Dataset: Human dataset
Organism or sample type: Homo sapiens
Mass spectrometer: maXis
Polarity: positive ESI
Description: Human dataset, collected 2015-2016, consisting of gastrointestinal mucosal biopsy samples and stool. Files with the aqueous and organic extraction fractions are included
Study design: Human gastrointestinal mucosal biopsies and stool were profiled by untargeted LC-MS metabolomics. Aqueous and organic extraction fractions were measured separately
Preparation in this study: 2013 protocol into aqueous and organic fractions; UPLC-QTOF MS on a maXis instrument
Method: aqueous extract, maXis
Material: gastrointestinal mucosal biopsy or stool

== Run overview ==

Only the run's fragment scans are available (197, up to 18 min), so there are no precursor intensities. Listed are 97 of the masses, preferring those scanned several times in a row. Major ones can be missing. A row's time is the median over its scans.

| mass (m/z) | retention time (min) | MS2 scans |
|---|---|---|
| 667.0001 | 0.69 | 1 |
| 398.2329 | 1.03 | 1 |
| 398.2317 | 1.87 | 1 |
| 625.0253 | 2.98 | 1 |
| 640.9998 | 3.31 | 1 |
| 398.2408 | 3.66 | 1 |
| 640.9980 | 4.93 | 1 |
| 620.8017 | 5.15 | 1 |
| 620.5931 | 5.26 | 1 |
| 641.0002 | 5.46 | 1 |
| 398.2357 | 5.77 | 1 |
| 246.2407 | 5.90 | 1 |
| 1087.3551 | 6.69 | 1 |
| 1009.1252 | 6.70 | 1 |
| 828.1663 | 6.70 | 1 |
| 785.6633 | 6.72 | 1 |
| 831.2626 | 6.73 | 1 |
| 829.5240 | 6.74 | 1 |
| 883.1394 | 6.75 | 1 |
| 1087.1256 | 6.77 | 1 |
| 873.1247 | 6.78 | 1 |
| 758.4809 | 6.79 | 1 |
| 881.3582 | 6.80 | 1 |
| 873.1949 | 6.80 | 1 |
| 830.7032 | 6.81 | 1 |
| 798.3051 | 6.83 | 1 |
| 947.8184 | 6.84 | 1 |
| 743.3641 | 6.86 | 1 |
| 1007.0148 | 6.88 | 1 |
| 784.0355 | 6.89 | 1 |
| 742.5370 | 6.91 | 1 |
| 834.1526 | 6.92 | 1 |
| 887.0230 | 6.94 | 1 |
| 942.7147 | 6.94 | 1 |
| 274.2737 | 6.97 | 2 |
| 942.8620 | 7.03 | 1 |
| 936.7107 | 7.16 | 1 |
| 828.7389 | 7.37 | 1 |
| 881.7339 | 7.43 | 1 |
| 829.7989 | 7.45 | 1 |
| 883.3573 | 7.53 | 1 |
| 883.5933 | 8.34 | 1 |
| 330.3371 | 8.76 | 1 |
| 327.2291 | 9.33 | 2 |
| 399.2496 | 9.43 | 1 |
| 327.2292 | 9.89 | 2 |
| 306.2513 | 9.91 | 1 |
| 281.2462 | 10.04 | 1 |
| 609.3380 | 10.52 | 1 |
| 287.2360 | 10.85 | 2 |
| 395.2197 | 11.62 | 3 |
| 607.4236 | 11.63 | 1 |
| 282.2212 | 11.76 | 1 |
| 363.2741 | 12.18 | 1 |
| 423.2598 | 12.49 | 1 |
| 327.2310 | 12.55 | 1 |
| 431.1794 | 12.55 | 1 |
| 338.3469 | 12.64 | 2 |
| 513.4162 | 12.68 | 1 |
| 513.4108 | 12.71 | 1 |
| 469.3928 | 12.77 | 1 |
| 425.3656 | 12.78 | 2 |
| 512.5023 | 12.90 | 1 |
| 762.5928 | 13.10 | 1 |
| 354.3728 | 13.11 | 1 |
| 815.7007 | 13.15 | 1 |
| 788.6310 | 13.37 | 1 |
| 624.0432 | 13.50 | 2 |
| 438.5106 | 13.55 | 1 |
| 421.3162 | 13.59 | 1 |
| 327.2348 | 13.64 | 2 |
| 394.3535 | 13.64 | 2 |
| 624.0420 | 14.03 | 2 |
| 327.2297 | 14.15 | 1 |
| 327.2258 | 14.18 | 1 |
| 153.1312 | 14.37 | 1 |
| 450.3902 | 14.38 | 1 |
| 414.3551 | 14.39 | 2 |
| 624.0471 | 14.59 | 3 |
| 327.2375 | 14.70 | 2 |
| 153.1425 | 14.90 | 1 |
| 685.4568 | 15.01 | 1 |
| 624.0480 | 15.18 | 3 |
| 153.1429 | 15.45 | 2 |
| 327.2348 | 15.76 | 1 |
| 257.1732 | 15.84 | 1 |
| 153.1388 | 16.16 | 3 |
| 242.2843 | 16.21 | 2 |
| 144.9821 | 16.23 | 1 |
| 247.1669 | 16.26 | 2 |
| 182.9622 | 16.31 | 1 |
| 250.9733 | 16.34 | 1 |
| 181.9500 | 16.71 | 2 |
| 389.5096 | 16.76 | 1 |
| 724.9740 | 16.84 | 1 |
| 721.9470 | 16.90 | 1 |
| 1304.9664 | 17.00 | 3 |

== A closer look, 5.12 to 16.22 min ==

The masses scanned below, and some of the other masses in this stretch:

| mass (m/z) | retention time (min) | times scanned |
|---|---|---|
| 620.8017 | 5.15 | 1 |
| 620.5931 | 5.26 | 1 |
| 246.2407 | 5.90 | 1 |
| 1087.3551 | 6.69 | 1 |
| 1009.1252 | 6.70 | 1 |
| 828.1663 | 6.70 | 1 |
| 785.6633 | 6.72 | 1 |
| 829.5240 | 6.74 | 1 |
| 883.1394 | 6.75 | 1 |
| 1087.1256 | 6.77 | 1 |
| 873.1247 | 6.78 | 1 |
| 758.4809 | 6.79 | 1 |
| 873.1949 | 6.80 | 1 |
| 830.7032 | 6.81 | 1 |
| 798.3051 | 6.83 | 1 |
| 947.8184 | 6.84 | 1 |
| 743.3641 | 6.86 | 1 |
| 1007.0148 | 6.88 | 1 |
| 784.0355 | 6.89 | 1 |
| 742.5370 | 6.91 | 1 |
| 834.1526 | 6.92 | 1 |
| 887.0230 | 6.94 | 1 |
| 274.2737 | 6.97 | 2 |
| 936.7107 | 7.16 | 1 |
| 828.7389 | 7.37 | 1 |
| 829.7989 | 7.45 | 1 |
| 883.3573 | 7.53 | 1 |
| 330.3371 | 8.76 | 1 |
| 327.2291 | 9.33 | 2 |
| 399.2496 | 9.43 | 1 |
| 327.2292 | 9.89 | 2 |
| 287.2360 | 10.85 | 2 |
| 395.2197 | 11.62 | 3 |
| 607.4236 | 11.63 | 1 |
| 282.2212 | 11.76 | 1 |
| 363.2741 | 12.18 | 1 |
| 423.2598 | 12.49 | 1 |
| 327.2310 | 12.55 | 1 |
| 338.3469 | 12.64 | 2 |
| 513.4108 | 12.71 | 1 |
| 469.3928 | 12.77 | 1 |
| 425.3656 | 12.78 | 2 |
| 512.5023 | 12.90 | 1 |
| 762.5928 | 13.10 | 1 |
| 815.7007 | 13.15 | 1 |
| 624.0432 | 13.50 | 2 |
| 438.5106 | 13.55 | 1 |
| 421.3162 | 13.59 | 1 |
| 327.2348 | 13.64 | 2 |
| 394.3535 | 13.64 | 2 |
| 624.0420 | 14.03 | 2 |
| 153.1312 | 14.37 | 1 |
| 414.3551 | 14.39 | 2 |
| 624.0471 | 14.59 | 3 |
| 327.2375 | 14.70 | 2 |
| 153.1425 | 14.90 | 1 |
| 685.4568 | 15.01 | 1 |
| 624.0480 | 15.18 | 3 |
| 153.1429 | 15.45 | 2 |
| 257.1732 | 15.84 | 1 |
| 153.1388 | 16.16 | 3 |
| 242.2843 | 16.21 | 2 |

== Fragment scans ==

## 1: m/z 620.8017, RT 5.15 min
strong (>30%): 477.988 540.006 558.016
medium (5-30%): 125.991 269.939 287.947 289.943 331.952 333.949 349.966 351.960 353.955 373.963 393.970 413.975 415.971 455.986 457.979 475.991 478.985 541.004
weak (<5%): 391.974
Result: Likely inorganic or metal-containing ion. (p = 0.80)

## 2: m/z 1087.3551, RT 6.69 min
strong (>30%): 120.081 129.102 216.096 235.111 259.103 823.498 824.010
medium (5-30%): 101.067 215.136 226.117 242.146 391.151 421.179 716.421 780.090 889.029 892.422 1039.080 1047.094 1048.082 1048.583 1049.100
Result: Small ions: 120.081 C8H10N+.

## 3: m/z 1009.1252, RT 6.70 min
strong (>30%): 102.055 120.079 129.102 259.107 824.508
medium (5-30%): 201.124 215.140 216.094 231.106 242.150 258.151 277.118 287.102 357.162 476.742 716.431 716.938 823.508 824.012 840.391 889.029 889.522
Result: Ion formula probably C30H36N12O22P3+. (p = 0.54).
Peak formulas, by exact mass: 102.055: C4H8NO2+; 120.079: C8H10N+; 129.102: C6H13N2O+

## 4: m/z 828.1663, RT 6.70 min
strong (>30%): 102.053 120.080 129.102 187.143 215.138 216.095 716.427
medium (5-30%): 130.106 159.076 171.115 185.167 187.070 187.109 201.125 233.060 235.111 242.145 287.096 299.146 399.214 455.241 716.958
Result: Small ions: 120.080 C8H10N+, 102.053 C4H8NO2+.

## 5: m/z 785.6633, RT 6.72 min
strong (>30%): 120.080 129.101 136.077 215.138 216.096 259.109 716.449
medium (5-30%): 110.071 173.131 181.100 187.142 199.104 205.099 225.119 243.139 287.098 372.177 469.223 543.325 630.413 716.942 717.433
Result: Small ions: 120.080 C8H10N+.

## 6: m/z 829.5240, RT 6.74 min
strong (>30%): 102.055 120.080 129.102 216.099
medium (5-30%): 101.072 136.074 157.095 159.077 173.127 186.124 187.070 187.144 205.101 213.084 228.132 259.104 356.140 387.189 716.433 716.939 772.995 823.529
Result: Small ions: 120.080 C8H10N+, 102.055 C4H8NO2+, 101.072 C4H9N2O+.

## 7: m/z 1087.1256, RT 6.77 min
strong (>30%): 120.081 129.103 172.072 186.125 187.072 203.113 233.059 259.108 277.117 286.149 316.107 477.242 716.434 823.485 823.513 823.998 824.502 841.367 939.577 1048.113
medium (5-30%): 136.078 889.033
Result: Small ions: 129.103 C6H13N2O+, 120.081 C8H10N+.

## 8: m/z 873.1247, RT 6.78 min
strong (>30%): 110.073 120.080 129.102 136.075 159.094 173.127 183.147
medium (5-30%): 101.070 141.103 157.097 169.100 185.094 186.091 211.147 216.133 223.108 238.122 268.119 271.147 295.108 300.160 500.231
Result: Small ions: 141.103 C7H13N2O+, 120.080 C8H10N+, 101.070 C4H9N2O+.

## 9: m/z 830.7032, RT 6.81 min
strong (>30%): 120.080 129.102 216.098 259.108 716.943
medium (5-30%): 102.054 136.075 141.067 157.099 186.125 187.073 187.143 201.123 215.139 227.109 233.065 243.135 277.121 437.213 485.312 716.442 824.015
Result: Small ions: 120.080 C8H10N+, 102.054 C4H8NO2+.

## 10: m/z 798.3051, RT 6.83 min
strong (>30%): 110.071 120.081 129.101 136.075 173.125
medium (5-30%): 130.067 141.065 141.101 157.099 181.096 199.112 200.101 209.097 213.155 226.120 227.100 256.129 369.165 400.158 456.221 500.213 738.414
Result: Small ions: 120.081 C8H10N+.

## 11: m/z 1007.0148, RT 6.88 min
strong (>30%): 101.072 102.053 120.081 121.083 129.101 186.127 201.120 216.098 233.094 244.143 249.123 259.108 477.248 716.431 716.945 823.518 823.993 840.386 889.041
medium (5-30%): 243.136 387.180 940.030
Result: Small ions: 120.081 C8H10N+, 101.072 C4H9N2O+.

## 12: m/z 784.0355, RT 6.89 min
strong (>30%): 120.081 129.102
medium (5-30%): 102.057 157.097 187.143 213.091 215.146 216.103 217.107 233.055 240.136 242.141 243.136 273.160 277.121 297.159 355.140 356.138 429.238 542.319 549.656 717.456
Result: Small ions: 120.081 C8H10N+.

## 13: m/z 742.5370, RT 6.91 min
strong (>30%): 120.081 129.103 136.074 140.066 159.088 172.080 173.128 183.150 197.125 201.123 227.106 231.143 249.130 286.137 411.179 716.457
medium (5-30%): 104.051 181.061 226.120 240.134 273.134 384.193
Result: Small ions: 129.103 C6H13N2O+, 120.081 C8H10N+.

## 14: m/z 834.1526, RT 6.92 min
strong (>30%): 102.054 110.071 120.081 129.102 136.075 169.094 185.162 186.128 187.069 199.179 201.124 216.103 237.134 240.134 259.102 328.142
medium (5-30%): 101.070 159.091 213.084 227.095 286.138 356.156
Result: Small ions: 120.081 C8H10N+, 102.054 C4H8NO2+, 101.070 C4H9N2O+.

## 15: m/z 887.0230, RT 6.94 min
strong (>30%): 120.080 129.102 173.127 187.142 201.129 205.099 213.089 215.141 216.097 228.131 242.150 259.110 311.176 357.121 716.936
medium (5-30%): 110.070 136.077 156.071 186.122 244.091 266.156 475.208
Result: Small ions: 120.080 C8H10N+.

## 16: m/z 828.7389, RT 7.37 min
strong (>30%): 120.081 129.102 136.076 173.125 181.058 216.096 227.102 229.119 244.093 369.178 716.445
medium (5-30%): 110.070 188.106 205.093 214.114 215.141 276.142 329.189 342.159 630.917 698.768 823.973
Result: Small ions: 136.076 C8H10NO+, 120.081 C8H10N+.

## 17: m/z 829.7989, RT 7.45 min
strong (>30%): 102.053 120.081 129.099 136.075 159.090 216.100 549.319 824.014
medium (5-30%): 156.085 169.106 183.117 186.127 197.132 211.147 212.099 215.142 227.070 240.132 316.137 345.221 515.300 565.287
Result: Small ions: 120.081 C8H10N+.

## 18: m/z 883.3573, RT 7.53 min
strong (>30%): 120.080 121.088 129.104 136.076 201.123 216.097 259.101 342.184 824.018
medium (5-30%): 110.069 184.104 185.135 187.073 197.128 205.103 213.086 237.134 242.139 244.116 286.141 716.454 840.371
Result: Small ions: 136.076 C8H10NO+, 120.080 C8H10N+.

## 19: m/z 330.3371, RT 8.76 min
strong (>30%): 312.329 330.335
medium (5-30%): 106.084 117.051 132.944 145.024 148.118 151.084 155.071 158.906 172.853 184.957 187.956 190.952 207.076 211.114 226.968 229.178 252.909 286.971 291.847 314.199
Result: Ion formula probably C20H44NO2+. A better scan would help confirm this. Much of the strong signal is not assigned to this ion.

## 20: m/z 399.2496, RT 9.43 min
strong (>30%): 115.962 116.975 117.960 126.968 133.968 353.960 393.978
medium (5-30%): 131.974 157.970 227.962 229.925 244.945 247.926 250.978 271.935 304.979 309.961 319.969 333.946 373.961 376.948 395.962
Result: The ion is C18H40O7P+. A better scan would help confirm this. Much of the strong signal is not assigned to this ion.

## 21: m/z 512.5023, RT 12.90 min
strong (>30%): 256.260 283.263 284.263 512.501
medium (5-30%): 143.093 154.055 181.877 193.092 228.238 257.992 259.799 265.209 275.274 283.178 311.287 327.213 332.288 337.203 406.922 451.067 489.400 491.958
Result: Ion formula probably C32H66NO3+. Much of the strong signal is not assigned to this ion.

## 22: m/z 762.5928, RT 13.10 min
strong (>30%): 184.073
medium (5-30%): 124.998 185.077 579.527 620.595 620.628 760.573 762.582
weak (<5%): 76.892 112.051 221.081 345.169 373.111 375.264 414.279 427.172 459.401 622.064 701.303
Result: A weak lead: PC 34:0, C42H84NO8P, [M+H]+. (p = 0.57).
Peak formulas, by exact mass: 124.998: C2H6O4P+; 184.073: C5H15NO4P+; 221.081: C12H13O4+; 459.401: C27H55O5+; 620.595: C40H78NO3+

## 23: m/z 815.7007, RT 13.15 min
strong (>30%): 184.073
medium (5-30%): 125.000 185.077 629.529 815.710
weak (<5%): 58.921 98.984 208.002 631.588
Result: Fragments are those of a sphingomyelin. Mass fits SM 42:1;O2, C47H95N2O6P, as [M+H]+.
Peak formulas, by exact mass: 98.984: H4O4P+; 125.000: C2H6O4P+; 184.073: C5H15NO4P+; 629.529: C37H74O5P+

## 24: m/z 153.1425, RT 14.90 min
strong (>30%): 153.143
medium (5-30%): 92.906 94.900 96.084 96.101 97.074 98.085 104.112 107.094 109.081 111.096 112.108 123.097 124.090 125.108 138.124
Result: Mass differences fit C3H6 to 111.096.

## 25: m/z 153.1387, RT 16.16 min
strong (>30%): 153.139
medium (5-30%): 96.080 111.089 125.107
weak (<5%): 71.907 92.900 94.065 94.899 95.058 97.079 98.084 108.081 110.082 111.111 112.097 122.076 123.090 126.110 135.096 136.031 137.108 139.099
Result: The ion is C9H17N2+. (p = 0.99).
Peak formulas, by exact mass: 94.065: C6H8N+; 96.080: C6H10N+; 108.081: C7H10N+; 123.090: C7H11N2+; 125.107: C7H13N2+; 137.108: C8H13N2+; 153.139: C9H17N2+ (precursor)

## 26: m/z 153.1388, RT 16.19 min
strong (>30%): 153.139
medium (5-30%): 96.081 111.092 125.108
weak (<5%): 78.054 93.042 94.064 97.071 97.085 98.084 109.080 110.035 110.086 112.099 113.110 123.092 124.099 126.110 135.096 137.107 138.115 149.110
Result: The ion is C9H17N2+. (p = 0.99).
Peak formulas, by exact mass: 94.064: C6H8N+; 96.081: C6H10N+; 111.092: C6H11N2+; 123.092: C7H11N2+; 125.108: C7H13N2+; 137.107: C8H13N2+; 153.139: C9H17N2+ (precursor)

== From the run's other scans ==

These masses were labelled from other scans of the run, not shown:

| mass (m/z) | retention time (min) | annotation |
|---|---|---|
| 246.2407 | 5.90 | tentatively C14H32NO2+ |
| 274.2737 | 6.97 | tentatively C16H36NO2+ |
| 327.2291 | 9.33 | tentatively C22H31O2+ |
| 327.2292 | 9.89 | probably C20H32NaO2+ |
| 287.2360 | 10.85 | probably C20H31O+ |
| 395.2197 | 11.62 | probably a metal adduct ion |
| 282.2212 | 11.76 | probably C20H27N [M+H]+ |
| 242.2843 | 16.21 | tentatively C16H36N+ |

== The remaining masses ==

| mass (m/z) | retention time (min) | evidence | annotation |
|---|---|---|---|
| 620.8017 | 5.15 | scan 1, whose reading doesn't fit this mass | unknown |
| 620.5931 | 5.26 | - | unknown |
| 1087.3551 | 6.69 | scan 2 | unknown |
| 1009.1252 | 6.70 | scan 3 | tentatively C30H36N12O22P3+ |
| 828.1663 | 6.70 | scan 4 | unknown |
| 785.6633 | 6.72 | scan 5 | unknown |
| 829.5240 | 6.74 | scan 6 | unknown |
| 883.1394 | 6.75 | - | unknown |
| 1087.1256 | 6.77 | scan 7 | unknown |
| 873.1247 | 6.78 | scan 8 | unknown |
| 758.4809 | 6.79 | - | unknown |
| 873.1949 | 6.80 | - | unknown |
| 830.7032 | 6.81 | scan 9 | unknown |
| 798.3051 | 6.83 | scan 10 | unknown |
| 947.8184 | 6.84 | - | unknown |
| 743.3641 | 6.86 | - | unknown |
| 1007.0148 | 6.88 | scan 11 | unknown |
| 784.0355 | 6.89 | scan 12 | unknown |
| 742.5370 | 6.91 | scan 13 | unknown |
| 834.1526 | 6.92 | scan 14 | unknown |
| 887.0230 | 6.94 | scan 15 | unknown |
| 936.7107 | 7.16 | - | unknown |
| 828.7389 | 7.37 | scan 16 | unknown |
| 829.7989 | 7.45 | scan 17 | unknown |
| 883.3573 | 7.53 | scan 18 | unknown |
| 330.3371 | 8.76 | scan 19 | tentatively C20H44NO2+ (the spectrum may be mixed) |
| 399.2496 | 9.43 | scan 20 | probably C18H40O7P+ (the spectrum may be mixed) |
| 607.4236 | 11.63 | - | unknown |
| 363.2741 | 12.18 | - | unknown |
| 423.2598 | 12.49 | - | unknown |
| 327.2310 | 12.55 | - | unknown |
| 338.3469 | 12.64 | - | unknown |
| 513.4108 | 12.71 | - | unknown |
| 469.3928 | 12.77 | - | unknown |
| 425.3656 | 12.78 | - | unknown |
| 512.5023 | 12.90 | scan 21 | tentatively C32H66NO3+ (the spectrum may be mixed) |
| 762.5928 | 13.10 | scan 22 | tentatively PC 34:0, C42H84NO8P [M+H]+ |
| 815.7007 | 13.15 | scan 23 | SM 42:1;O2, C47H95N2O6P [M+H]+ |
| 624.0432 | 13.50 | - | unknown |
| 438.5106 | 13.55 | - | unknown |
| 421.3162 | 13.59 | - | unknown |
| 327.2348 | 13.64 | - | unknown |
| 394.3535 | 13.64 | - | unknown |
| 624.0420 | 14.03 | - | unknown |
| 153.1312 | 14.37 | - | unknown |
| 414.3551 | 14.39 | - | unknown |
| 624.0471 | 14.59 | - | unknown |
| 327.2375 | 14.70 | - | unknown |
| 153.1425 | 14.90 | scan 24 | unknown |
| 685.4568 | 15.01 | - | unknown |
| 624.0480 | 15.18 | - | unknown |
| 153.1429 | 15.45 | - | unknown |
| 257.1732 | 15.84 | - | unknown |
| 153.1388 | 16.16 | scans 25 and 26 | C9H17N2+ |